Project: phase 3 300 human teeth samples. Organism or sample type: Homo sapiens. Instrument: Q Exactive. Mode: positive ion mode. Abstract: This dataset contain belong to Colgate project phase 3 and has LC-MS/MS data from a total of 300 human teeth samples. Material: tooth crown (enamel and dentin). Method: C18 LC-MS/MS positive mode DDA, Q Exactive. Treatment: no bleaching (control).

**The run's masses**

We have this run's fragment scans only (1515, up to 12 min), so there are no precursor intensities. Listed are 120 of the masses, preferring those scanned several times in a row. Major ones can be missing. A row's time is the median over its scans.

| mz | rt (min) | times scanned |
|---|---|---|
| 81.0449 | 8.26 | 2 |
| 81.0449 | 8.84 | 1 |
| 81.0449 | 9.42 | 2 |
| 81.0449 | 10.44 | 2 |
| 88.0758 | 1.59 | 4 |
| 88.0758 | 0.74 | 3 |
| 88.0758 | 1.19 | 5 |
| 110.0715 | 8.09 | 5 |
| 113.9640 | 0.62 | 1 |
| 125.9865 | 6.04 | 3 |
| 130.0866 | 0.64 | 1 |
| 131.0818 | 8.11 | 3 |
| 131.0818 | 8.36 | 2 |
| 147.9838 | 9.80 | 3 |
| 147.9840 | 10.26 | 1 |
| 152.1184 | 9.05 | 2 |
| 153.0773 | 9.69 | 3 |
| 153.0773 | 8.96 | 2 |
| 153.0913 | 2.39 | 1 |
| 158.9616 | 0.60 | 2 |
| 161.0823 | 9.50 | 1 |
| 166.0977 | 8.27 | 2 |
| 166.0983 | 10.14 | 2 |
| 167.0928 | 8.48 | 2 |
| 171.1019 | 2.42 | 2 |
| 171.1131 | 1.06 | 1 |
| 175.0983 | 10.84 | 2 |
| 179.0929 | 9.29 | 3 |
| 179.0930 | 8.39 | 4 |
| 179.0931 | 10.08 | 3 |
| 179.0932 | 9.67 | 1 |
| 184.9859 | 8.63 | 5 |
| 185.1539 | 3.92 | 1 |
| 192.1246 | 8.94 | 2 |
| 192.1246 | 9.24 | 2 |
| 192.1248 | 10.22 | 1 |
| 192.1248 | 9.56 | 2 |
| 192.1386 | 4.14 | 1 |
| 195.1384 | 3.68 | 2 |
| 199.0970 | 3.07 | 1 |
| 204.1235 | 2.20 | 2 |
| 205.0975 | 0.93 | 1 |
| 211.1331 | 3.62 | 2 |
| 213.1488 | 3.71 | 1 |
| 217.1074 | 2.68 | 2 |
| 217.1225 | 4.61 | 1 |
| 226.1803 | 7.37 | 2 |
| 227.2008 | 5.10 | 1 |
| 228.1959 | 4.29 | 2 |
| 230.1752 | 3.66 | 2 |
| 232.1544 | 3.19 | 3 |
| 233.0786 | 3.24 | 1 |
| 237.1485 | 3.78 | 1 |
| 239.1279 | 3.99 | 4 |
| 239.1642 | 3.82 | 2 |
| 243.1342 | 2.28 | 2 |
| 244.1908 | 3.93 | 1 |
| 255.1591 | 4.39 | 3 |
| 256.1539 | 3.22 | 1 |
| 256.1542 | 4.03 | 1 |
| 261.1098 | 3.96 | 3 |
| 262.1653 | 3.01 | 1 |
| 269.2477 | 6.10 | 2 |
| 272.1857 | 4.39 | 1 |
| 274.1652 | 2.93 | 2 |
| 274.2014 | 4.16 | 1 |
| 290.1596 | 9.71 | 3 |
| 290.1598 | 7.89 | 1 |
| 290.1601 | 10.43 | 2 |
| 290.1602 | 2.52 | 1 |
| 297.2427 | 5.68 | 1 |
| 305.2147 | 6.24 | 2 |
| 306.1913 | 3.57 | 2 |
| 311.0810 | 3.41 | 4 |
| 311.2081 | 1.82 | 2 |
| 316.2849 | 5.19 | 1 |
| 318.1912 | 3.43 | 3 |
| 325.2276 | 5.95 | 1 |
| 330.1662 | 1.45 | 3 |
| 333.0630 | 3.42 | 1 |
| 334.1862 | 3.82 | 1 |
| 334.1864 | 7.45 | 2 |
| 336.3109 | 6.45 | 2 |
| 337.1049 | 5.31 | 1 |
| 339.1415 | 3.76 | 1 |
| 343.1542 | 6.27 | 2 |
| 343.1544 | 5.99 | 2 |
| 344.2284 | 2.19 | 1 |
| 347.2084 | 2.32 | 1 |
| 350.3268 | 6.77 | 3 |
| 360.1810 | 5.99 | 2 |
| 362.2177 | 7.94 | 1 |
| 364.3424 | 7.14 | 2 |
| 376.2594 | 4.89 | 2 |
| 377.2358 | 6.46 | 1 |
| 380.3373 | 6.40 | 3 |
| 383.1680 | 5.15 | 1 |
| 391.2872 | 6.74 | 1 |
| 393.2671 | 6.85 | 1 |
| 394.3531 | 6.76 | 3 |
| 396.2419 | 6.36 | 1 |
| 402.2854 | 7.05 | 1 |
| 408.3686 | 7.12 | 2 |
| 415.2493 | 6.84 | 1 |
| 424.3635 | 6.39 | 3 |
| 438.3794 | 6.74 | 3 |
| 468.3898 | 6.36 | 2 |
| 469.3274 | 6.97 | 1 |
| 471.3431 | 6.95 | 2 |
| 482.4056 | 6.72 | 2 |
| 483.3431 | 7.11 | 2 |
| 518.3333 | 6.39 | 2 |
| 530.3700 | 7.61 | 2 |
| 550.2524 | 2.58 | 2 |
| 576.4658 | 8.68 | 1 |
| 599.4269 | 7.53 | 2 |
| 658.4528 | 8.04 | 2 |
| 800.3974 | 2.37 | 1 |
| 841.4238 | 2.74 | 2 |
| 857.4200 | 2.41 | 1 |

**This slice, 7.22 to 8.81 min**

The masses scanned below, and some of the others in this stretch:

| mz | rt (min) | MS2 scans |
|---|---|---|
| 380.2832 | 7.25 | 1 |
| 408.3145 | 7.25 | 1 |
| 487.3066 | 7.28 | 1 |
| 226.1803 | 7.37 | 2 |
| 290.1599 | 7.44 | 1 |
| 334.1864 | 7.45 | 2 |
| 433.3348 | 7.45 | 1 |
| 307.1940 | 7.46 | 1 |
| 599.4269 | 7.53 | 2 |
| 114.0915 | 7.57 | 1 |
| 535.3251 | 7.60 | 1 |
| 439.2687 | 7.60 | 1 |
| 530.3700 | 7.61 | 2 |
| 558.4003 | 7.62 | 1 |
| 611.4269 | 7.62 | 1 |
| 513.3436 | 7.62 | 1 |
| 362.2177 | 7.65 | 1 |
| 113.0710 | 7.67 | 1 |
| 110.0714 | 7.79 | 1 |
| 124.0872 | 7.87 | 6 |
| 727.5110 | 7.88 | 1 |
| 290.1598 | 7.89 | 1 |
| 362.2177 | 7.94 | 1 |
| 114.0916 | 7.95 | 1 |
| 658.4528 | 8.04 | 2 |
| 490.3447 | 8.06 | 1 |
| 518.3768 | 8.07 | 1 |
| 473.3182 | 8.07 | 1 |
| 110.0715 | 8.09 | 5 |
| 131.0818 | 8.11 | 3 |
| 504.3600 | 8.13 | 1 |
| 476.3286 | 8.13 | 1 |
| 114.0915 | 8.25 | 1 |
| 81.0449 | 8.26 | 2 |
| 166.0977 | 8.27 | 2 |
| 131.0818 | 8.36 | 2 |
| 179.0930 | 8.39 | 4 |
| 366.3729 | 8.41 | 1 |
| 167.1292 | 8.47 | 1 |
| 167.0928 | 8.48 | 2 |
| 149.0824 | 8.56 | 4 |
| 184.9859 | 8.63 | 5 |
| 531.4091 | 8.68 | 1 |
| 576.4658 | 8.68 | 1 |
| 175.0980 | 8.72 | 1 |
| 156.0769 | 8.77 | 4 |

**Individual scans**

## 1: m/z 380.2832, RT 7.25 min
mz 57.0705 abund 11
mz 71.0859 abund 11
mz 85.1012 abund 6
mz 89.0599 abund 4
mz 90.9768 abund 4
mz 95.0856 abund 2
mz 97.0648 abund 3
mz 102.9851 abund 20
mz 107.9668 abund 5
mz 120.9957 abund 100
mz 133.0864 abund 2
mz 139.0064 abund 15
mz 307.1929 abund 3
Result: Likely formula C19H38O4S ([M+NH4]+, ion C19H42NO4S+). Confidence 0.86.
Fragment ions: m/z 57.0705 C4H9+; m/z 71.0859 C5H11+; m/z 85.1012 C6H13+; m/z 102.9851 C3H3O2S+; m/z 120.9957 C3H5O3S+; m/z 139.0064 C3H7O4S+

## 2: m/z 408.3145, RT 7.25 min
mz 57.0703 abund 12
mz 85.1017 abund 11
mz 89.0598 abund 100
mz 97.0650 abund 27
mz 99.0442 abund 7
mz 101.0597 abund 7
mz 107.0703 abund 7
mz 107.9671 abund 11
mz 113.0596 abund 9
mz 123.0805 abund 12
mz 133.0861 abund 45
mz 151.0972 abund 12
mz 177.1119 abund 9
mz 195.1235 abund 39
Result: Best ion formula, uncertain: C21H46NO4S+. A better scan would help confirm this. Confidence 0.70.
Fragment ions: m/z 57.0703 C4H9+; m/z 85.1017 C6H13+; m/z 97.0650 C6H9O+; m/z 99.0442 C5H7O2+; m/z 101.0597 C5H9O2+; m/z 107.0703 C4H11O3+; m/z 113.0596 C6H9O2+; m/z 123.0805 C8H11O+; m/z 151.0972 C6H15O4+

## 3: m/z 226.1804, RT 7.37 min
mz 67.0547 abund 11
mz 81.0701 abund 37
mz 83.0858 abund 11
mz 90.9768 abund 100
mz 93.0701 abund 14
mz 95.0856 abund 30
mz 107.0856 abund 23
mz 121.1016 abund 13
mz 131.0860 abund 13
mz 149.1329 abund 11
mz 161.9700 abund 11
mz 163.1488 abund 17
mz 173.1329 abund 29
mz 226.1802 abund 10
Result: Composition C13H24NO2+; not identified further. Confidence 1.00.
Fragment ions: m/z 67.0547 C5H7+; m/z 81.0701 C6H9+; m/z 83.0858 C6H11+; m/z 93.0701 C7H9+; m/z 95.0856 C7H11+; m/z 107.0856 C8H11+; m/z 121.1016 C9H13+; m/z 131.0860 C10H11+; m/z 149.1329 C11H17+ loss of C2H7NO2; m/z 163.1488 C12H19+ loss of CH5NO2; m/z 173.1329 C13H17+ loss of 2 H2O + NH3; m/z 226.1802 precursor

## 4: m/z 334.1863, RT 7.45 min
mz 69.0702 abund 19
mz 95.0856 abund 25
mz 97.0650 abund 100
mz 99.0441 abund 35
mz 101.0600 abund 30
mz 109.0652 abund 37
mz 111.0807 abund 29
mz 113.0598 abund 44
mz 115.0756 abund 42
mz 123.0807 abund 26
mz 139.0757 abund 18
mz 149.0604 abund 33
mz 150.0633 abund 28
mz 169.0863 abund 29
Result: Likely formula C15H24O7 ([M+NH4]+, ion C15H28NO7+). Confidence 0.90.
Fragment ions: m/z 69.0702 C5H9+; m/z 95.0856 C7H11+; m/z 97.0650 C6H9O+; m/z 99.0441 C5H7O2+; m/z 101.0600 C5H9O2+; m/z 109.0652 C7H9O+; m/z 111.0807 C7H11O+; m/z 113.0598 C6H9O2+; m/z 115.0756 C6H11O2+; m/z 123.0807 C8H11O+; m/z 139.0757 C8H11O2+; m/z 149.0604 C9H9O2+; m/z 169.0863 C9H13O3+

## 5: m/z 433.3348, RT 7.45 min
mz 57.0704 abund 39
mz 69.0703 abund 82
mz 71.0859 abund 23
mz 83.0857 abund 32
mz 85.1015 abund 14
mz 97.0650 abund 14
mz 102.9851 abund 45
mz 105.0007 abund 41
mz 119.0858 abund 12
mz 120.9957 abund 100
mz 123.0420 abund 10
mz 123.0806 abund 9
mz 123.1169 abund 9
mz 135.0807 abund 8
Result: Tentative formulas, best first: C24H49O4S+ 0.61. Top candidate: [M+H]+ of C24H48O4S. Under C24H49O4S+: fragments: 135.0807 C9H11O+, 123.1169 C9H15+, 123.0806 C8H11O+, 120.9957 C3H5O3S+, 119.0858 C9H11+, 105.0007 C3H5O2S+, 102.9851 C3H3O2S+, 97.0650 C6H9O+, 85.1015 C6H13+, 83.0857 C6H11+, 71.0859 C5H11+, 69.0703 C5H9+, 57.0704 C4H9+. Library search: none.

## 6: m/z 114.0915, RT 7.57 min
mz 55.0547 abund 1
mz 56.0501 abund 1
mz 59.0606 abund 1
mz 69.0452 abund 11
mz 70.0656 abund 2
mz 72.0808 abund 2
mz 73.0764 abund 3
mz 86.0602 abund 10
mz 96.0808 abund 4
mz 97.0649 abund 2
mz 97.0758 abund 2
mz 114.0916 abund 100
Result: Likely formula C6H11NO ([M+H]+, ion C6H12NO+). Confidence 0.87.
Fragment ions: m/z 55.0547 C4H7+ loss of C2H5NO; m/z 56.0501 C3H6N+ loss of C3H6O; m/z 70.0656 C4H8N+ loss of C2H4O; m/z 72.0808 C4H10N+ loss of C2H2O; m/z 86.0602 C4H8NO+ loss of C2H4; m/z 96.0808 C6H10N+ loss of H2O; m/z 97.0649 C6H9O+ loss of NH3; m/z 114.0916 precursor
Chance of each structure for C6H11NO [M+H]+: 4-(ethylamino)but-3-en-2-one, CCNC=CC(C)=O: 0.06; Caprolactam, OC1=NCCCCC1: 0.05; other: 0.89

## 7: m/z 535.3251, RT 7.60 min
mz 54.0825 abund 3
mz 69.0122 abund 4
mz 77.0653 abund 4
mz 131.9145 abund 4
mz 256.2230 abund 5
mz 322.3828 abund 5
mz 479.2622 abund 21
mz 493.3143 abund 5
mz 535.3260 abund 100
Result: Best ion formula, uncertain: C28H48NaO8+. Confidence 0.73.
Fragment ions: m/z 479.2622 C24H40NaO8+ loss of C4H8; m/z 493.3143 C26H46NaO7+ loss of C2H2O; m/z 535.3260 precursor

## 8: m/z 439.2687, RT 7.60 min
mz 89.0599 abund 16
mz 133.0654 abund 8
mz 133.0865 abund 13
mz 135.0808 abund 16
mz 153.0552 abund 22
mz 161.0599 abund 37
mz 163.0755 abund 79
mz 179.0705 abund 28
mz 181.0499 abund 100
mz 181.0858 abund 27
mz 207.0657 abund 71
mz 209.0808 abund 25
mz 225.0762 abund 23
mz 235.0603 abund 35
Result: Best ion formula, uncertain: C24H39O7+. This spectrum alone may not be enough to confirm it. Confidence 0.54.
Fragment ions: m/z 133.0654 C9H9O+; m/z 135.0808 C9H11O+; m/z 153.0552 C8H9O3+; m/z 161.0599 C10H9O2+; m/z 163.0755 C10H11O2+; m/z 179.0705 C10H11O3+; m/z 181.0499 C9H9O4+; m/z 181.0858 C10H13O3+; m/z 207.0657 C11H11O4+; m/z 209.0808 C11H13O4+; m/z 225.0762 C11H13O5+; m/z 235.0603 C12H11O5+

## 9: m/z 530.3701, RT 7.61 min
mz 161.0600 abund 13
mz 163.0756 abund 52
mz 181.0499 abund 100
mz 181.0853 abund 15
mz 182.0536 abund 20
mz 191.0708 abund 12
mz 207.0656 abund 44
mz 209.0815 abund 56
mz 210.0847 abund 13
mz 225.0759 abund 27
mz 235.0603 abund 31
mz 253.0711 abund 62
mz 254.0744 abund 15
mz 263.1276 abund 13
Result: Likely formula C28H48O8 ([M+NH4]+, ion C28H52NO8+). A better scan would help confirm this. Confidence 0.82.
Fragment ions: m/z 161.0600 C10H9O2+; m/z 163.0756 C10H11O2+; m/z 181.0499 C9H9O4+; m/z 181.0853 C10H13O3+; m/z 191.0708 C11H11O3+; m/z 207.0656 C11H11O4+; m/z 209.0815 C11H13O4+; m/z 225.0759 C11H13O5+; m/z 235.0603 C12H11O5+; m/z 253.0711 C12H13O6+; m/z 263.1276 C15H19O4+

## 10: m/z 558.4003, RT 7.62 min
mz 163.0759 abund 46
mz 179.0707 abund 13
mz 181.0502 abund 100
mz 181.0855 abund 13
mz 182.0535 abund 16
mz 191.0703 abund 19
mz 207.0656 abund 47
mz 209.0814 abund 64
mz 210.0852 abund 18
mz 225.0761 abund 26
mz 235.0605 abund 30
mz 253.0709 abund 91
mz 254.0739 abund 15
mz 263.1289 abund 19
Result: Tentatively tetrapentyl cyclohexane-1,2,4,5-tetracarboxylate, CCCCCOC(=O)C1CC(C(=O)OCCCCC)C(C(=O)OCCCCC)CC1C(=O)OCCCCC or a related isomer (C30H52O8, [M+NH4]+). Confidence 0.51. Likely class: Carboxylic acids and derivatives.
Fragment ions: m/z 163.0759 C10H11O2+; m/z 179.0707 C10H11O3+; m/z 181.0502 C9H9O4+; m/z 181.0855 C10H13O3+; m/z 191.0703 C11H11O3+; m/z 207.0656 C11H11O4+; m/z 209.0814 C11H13O4+; m/z 225.0761 C11H13O5+; m/z 235.0605 C12H11O5+; m/z 253.0709 C12H13O6+; m/z 263.1289 C15H19O4+

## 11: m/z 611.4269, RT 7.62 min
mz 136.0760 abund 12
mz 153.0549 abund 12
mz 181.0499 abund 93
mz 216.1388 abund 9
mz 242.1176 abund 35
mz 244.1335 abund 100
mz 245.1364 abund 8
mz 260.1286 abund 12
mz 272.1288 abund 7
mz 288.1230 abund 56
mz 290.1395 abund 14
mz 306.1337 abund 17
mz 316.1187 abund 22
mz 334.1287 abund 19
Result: Small ions: 153.0549 C8H9O3+, 136.0760 C8H10NO+. No formula scored well. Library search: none.

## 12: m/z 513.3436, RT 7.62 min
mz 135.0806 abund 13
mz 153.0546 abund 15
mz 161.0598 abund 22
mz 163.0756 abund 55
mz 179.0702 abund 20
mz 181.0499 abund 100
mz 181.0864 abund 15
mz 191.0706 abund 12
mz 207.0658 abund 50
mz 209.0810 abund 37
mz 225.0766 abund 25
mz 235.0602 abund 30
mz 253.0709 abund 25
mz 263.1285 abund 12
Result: Comes out with scan 9, and the two masses fit one molecule, C28H48O8, as [M+NH4]+ there and [M+H]+ here. So this ion is probably C28H49O8+.
Fragment ions: m/z 135.0806 C9H11O+; m/z 153.0546 C8H9O3+; m/z 161.0598 C10H9O2+; m/z 163.0756 C10H11O2+; m/z 179.0702 C10H11O3+; m/z 181.0499 C9H9O4+; m/z 181.0864 C10H13O3+; m/z 191.0706 C11H11O3+; m/z 207.0658 C11H11O4+; m/z 209.0810 C11H13O4+; m/z 225.0766 C11H13O5+; m/z 235.0602 C12H11O5+; m/z 253.0709 C12H13O6+; m/z 263.1285 C15H19O4+

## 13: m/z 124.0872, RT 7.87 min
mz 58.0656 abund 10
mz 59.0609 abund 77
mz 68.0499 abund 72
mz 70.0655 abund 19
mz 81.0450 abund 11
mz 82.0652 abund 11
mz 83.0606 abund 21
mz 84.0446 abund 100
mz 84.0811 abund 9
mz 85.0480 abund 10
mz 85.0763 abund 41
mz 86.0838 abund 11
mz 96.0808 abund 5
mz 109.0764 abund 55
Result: Composition C6H10N3+; not identified further. Confidence 0.94.
Fragment ions: m/z 58.0656 C3H8N+ loss of C3H2N2; m/z 59.0609 C2H7N2+ loss of C4H3N; m/z 68.0499 C4H6N+ loss of C2H4N2; m/z 70.0655 C4H8N+ loss of C2H2N2; m/z 81.0450 C4H5N2+ loss of C2H5N; m/z 82.0652 C5H8N+ loss of CH2N2; m/z 83.0606 C4H7N2+ loss of C2H3N; m/z 84.0811 C5H10N+ loss of CN2; m/z 85.0763 C4H9N2+ loss of C2HN

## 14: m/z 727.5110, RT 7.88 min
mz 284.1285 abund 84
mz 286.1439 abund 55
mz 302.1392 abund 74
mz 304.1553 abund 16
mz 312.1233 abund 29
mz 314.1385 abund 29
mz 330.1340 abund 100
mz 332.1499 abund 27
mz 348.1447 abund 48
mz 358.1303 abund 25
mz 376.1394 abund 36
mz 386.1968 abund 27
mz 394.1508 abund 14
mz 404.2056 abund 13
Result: Tentative formulas, best first: C39H71N2O10+ 0.33. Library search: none.

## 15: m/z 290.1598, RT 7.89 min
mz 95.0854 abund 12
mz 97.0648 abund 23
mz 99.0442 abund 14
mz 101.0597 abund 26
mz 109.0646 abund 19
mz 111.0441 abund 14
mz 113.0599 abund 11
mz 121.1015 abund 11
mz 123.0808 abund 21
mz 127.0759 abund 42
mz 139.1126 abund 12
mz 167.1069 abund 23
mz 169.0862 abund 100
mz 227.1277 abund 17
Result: Likely formula C13H20O6 ([M+NH4]+, ion C13H24NO6+). Confidence 0.89.
Fragment ions: m/z 95.0854 C7H11+; m/z 97.0648 C6H9O+; m/z 99.0442 C5H7O2+; m/z 101.0597 C5H9O2+; m/z 109.0646 C7H9O+; m/z 111.0441 C6H7O2+; m/z 113.0599 C6H9O2+; m/z 121.1015 C9H13+; m/z 123.0808 C8H11O+; m/z 127.0759 C7H11O2+; m/z 139.1126 C9H15O+; m/z 167.1069 C10H15O2+; m/z 169.0862 C9H13O3+; m/z 227.1277 C12H19O4+ loss of CH5NO2
Chance of each structure for C13H20O6 [M+NH4]+: 6,8-dioxotridecanedioic acid, O=C(O)CCCCC(=O)CC(=O)CCCCC(=O)O: 0.05; CCC1CC(=O)OC(C)CC(=O)OC(C)CC(=O)O1: 0.03; CC(C)(CC(=O)CC(=O)CC(C)(C)C(=O)O)C(=O)O (in silico): 0.03; other: 0.89

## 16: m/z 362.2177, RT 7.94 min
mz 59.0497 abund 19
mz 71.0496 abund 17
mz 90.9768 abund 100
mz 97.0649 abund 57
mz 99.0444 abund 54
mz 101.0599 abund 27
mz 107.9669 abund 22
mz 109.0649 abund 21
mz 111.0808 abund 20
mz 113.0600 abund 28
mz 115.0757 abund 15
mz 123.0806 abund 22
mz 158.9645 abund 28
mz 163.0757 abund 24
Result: Likely formula C17H28O7 ([M+NH4]+, ion C17H32NO7+). Confidence 0.72.
Fragment ions: m/z 59.0497 C3H7O+; m/z 71.0496 C4H7O+; m/z 97.0649 C6H9O+; m/z 99.0444 C5H7O2+; m/z 101.0599 C5H9O2+; m/z 109.0649 C7H9O+; m/z 111.0808 C7H11O+; m/z 113.0600 C6H9O2+; m/z 115.0757 C6H11O2+; m/z 123.0806 C8H11O+; m/z 163.0757 C10H11O2+

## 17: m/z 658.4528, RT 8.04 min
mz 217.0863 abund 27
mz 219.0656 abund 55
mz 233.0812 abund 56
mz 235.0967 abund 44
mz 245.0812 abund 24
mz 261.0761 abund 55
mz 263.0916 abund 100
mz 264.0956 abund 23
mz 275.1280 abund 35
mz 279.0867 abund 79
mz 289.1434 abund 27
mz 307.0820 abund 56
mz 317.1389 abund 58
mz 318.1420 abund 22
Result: Best ion formula, uncertain: C35H64NO10+. Confidence 0.67.
Fragment ions: m/z 217.0863 C13H13O3+; m/z 219.0656 C12H11O4+; m/z 233.0812 C13H13O4+; m/z 235.0967 C13H15O4+; m/z 245.0812 C14H13O4+; m/z 261.0761 C14H13O5+; m/z 263.0916 C14H15O5+; m/z 275.1280 C16H19O4+; m/z 279.0867 C14H15O6+; m/z 289.1434 C17H21O4+; m/z 307.0820 C15H15O7+; m/z 317.1389 C18H21O5+

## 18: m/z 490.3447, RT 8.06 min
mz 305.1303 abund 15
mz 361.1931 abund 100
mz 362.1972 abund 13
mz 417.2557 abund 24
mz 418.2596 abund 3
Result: Best ion formula, uncertain: C29H49NO3P+. Confidence 0.52.
Fragment ions: m/z 305.1303 C17H22O3P+; m/z 361.1931 C21H30O3P+; m/z 417.2557 C25H38O3P+ loss of C4H11N
Chance of each structure for C29H45O3P [M+NH4]+: CC(C)(C)c1ccc(OP(C)(=O)Oc2ccc(C(C)(C)C)cc2C(C)(C)C)c(C(C)(C)C)c1: 0.24; bis(2,4-ditert-butylphenyl) methyl phosphite, COP(Oc1ccc(C(C)(C)C)cc1C(C)(C)C)Oc1ccc(C(C)(C)C)cc1C(C)(C)C: 0.07; other: 0.69

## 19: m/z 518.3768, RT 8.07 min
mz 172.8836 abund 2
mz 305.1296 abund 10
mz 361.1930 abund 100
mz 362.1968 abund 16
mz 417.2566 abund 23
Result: Tentative formulas, best first: C31H53NO3P+ 0.15. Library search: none.

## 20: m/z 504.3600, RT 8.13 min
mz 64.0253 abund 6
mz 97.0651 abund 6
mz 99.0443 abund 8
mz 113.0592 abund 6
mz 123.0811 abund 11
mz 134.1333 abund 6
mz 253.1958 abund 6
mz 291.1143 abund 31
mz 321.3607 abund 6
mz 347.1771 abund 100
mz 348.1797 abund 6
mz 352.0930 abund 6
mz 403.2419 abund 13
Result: Small ions: 123.0811 C8H11O+, 99.0443 C5H7O2+, 97.0651 C6H9O+. Tentative formulas, best first: C30H51NO3P+ 0.12. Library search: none.

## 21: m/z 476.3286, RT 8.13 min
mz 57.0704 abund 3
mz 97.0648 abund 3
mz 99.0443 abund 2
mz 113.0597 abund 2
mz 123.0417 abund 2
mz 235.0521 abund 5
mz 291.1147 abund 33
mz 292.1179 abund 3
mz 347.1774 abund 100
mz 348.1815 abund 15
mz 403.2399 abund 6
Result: [M+NH4]+ of C28H43O3P; best candidate, uncertain: bis(2,4-ditert-butylphenyl) hydrogen phosphite, CC(C)(C)c1ccc(OP(O)Oc2ccc(C(C)(C)C)cc2C(C)(C)C)c(C(C)(C)C)c1. Confidence 0.57. Likely class: Benzene and substituted derivatives.
Fragment ions: m/z 235.0521 C12H12O3P+; m/z 291.1147 C16H20O3P+; m/z 347.1774 C20H28O3P+; m/z 403.2399 C24H36O3P+ loss of C4H11N
Chance of each structure for C28H43O3P [M+NH4]+: bis(2,4-ditert-butylphenyl) hydrogen phosphite, CC(C)(C)c1ccc(OP(O)Oc2ccc(C(C)(C)C)cc2C(C)(C)C)c(C(C)(C)C)c1: 0.57; other: 0.43

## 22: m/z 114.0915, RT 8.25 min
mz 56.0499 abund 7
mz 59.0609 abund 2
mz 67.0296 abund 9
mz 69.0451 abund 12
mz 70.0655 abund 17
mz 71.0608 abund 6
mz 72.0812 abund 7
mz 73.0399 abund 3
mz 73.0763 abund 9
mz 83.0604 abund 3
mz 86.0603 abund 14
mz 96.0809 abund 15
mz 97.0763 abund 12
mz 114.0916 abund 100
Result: Likely formula C6H11NO ([M+H]+, ion C6H12NO+). Confidence 0.85.
Fragment ions: m/z 56.0499 C3H6N+ loss of C3H6O; m/z 70.0655 C4H8N+ loss of C2H4O; m/z 72.0812 C4H10N+ loss of C2H2O; m/z 86.0603 C4H8NO+ loss of C2H4; m/z 96.0809 C6H10N+ loss of H2O; m/z 114.0916 precursor
Chance of each structure for C6H11NO [M+H]+: 4-(ethylamino)but-3-en-2-one, CCNC=CC(C)=O: 0.06; Caprolactam, OC1=NCCCCC1: 0.05; other: 0.89

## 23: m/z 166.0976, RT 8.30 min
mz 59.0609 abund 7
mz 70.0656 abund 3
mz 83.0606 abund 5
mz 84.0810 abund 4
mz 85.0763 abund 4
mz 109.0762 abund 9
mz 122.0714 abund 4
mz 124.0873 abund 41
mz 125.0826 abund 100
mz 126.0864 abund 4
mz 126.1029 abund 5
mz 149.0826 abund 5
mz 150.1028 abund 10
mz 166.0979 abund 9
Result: Composition C8H12N3O+; not identified further. A better scan would help confirm this.

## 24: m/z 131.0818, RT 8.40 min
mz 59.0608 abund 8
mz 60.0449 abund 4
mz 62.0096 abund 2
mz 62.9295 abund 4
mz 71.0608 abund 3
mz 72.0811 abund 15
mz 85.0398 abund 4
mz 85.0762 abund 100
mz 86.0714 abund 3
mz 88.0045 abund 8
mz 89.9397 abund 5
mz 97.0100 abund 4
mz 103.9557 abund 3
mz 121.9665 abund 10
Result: Likely formula C5H10N2O2 ([M+H]+, ion C5H11N2O2+). Confidence 0.85. Likely class: Carboxylic acids and derivatives.
Fragment ions: m/z 59.0608 C2H7N2+ loss of C3H4O2; m/z 60.0449 C2H6NO+ loss of C3H5NO; m/z 72.0811 C4H10N+ loss of CHNO2; m/z 85.0762 C4H9N2+ loss of CH2O2
Chance of each structure for C5H10N2O2 [M+H]+: O=C(O)C1CCCNN1: 0.20; 1-amino-l-proline, NN1CCCC1C(=O)O: 0.06; piperazine-2-carboxylic acid, O=C(O)C1CNCCN1: 0.05; other: 0.69

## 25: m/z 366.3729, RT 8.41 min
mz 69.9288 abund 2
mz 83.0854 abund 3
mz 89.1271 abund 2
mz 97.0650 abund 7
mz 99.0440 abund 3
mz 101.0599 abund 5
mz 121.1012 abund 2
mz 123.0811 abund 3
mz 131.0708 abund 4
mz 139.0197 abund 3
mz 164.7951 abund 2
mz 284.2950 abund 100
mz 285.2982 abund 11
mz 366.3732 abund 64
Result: Likely N-cyclohexyloctadecanamide, CCCCCCCCCCCCCCCCCC(=O)NC1CCCCC1 or a close isomer (C24H47NO, [M+H]+). Confidence 0.75.
Fragment ions: m/z 97.0650 C6H9O+; m/z 284.2950 C18H38NO+ loss of C6H10; m/z 366.3732 precursor

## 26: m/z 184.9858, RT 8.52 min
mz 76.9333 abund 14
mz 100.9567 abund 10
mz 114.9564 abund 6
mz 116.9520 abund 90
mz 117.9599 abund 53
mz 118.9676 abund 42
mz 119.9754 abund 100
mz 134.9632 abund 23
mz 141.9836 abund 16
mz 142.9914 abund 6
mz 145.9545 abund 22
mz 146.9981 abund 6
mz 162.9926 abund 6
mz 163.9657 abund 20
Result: Likely inorganic or metal-containing ion. Confidence 0.80.

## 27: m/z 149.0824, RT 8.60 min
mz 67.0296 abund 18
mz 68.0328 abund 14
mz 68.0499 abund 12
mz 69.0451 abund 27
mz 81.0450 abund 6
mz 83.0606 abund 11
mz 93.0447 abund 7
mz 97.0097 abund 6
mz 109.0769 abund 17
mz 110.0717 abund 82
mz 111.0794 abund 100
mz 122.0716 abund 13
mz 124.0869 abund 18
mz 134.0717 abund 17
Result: Best ion formula, uncertain: C7H9N4+. Confidence 0.90.
Fragment ions: m/z 67.0296 C3H3N2+ loss of C4H6N2; m/z 68.0499 C4H6N+ loss of C3H3N3; m/z 69.0451 C3H5N2+ loss of C4H4N2; m/z 81.0450 C4H5N2+ loss of C3H4N2; m/z 83.0606 C4H7N2+ loss of C3H2N2; m/z 93.0447 C5H5N2+ loss of C2H4N2; m/z 109.0769 C6H9N2+ loss of CN2; m/z 110.0717 C5H8N3+ loss of C2HN; m/z 122.0716 C6H8N3+ loss of HCN

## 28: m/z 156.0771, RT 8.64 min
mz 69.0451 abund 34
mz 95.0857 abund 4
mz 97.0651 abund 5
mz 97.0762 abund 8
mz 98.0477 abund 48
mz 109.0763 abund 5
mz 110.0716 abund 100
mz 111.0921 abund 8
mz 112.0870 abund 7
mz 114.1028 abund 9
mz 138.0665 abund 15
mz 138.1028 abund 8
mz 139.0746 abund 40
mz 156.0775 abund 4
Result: [M+H]+ of C6H9N3O2, probably histidine, NC(Cc1c[nH]cn1)C(=O)O. Confidence 0.78.
Fragment ions: m/z 69.0451 C3H5N2+ loss of C3H5NO2; m/z 97.0762 C5H9N2+ loss of CHNO2; m/z 110.0716 C5H8N3+ histidine immonium; m/z 112.0870 C5H10N3+ loss of CO2; m/z 138.0665 C6H8N3O+ loss of H2O; m/z 139.0746 C6H9N3O+•; m/z 156.0775 precursor
Chance of each structure for C6H9N3O2 [M+H]+: histidine, NC(Cc1c[nH]cn1)C(=O)O: 0.78; other: 0.22

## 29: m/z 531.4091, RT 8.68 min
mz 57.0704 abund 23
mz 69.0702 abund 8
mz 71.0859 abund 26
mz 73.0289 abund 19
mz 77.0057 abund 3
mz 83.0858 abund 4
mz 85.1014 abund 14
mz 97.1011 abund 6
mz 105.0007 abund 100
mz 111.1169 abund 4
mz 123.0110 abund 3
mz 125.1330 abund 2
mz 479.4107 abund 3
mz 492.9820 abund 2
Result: Likely CCCCCCCCCCCCOC(=O)CCSCCC(=O)OCCCCCCC(O)CCCCC or a close isomer (C30H58O5S, [M+H]+). Confidence 0.86. Likely class: Carboxylic acids and derivatives.
Fragment ions: m/z 57.0704 C4H9+; m/z 69.0702 C5H9+; m/z 71.0859 C5H11+; m/z 73.0289 C3H5O2+; m/z 85.1014 C6H13+; m/z 97.1011 C7H13+; m/z 105.0007 C3H5O2S+

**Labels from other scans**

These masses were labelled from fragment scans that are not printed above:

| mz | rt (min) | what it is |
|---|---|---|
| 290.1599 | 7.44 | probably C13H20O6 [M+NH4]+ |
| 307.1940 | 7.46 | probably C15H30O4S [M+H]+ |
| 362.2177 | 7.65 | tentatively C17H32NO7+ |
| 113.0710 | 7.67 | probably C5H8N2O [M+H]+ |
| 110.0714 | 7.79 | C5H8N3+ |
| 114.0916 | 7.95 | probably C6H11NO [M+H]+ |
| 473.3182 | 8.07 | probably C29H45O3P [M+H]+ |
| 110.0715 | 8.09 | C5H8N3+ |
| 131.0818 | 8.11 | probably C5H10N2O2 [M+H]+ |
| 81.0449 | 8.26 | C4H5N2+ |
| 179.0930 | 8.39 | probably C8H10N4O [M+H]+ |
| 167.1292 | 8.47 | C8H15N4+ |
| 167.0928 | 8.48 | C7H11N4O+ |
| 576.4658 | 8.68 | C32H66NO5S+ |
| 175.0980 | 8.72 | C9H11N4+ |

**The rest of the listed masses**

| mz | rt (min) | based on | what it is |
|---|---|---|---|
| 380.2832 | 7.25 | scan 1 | probably C19H38O4S [M+NH4]+ |
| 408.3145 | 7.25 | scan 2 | tentatively C21H46NO4S+ |
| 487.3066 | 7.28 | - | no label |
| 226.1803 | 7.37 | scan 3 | C13H24NO2+ |
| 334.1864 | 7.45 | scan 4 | probably C15H24O7 [M+NH4]+ |
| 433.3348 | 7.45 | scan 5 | no label |
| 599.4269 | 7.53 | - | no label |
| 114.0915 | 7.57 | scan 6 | probably C6H11NO [M+H]+ |
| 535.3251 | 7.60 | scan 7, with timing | probably [M+Na]+ of the molecule that gives 513.3436 (C28H48O8) |
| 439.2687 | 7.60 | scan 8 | tentatively C24H39O7+ |
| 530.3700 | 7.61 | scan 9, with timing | probably [M+NH4]+ of the molecule that gives 513.3436 (C28H48O8) |
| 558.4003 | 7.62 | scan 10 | tentatively tetrapentyl cyclohexane-1,2,4,5-tetracarboxylate or an isomer, C30H52O8 [M+NH4]+, usually a lab contaminant |
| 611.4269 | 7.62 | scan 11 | no label |
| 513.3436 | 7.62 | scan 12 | probably C28H48O8 [M+H]+ |
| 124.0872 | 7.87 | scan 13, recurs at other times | C6H10N3+ (perhaps background, or a peak's tail) |
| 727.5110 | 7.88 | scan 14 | no label |
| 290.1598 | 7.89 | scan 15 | probably C13H20O6 [M+NH4]+ |
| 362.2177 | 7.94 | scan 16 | probably C17H28O7 [M+NH4]+ |
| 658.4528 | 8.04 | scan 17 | tentatively C35H64NO10+ |
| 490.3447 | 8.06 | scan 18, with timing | probably [M+NH4]+ of the molecule that gives 473.3182 (C29H45O3P) |
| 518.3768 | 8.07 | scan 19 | no label |
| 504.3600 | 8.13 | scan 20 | no label |
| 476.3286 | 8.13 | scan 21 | tentatively bis(2,4-ditert-butylphenyl) hydrogen phosphite, C28H43O3P [M+NH4]+, usually a lab contaminant |
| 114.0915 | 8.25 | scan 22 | probably C6H11NO [M+H]+ |
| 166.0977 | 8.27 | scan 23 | probably C8H12N3O+ |
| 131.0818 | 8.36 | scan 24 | probably C5H10N2O2 [M+H]+ |
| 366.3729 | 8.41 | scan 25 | likely N-cyclohexyloctadecanamide or an isomer, C24H47NO [M+H]+, usually a lab contaminant |
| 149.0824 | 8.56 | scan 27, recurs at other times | tentatively C7H9N4+ (perhaps background, or a peak's tail) |
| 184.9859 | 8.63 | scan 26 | probably an inorganic or metal-containing ion |
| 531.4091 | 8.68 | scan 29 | likely CCCCCCCCCCCCOC(=O)CCSCCC(=O)OCCCCCCC(O)CCCCC or an isomer, C30H58O5S [M+H]+, usually a lab contaminant |
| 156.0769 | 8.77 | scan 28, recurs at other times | likely histidine, C6H9N3O2 [M+H]+ (perhaps background, or a peak's tail) |

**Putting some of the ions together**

- At 7.62 min, 3 masses probably come from one molecule, C28H48O8: 513.3436 [M+H]+, 535.3251 [M+Na]+ and 530.3700 [M+NH4]+.
- At 8.07 min, 2 masses probably come from one molecule, C29H45O3P: 473.3182 [M+H]+ and 490.3447 [M+NH4]+.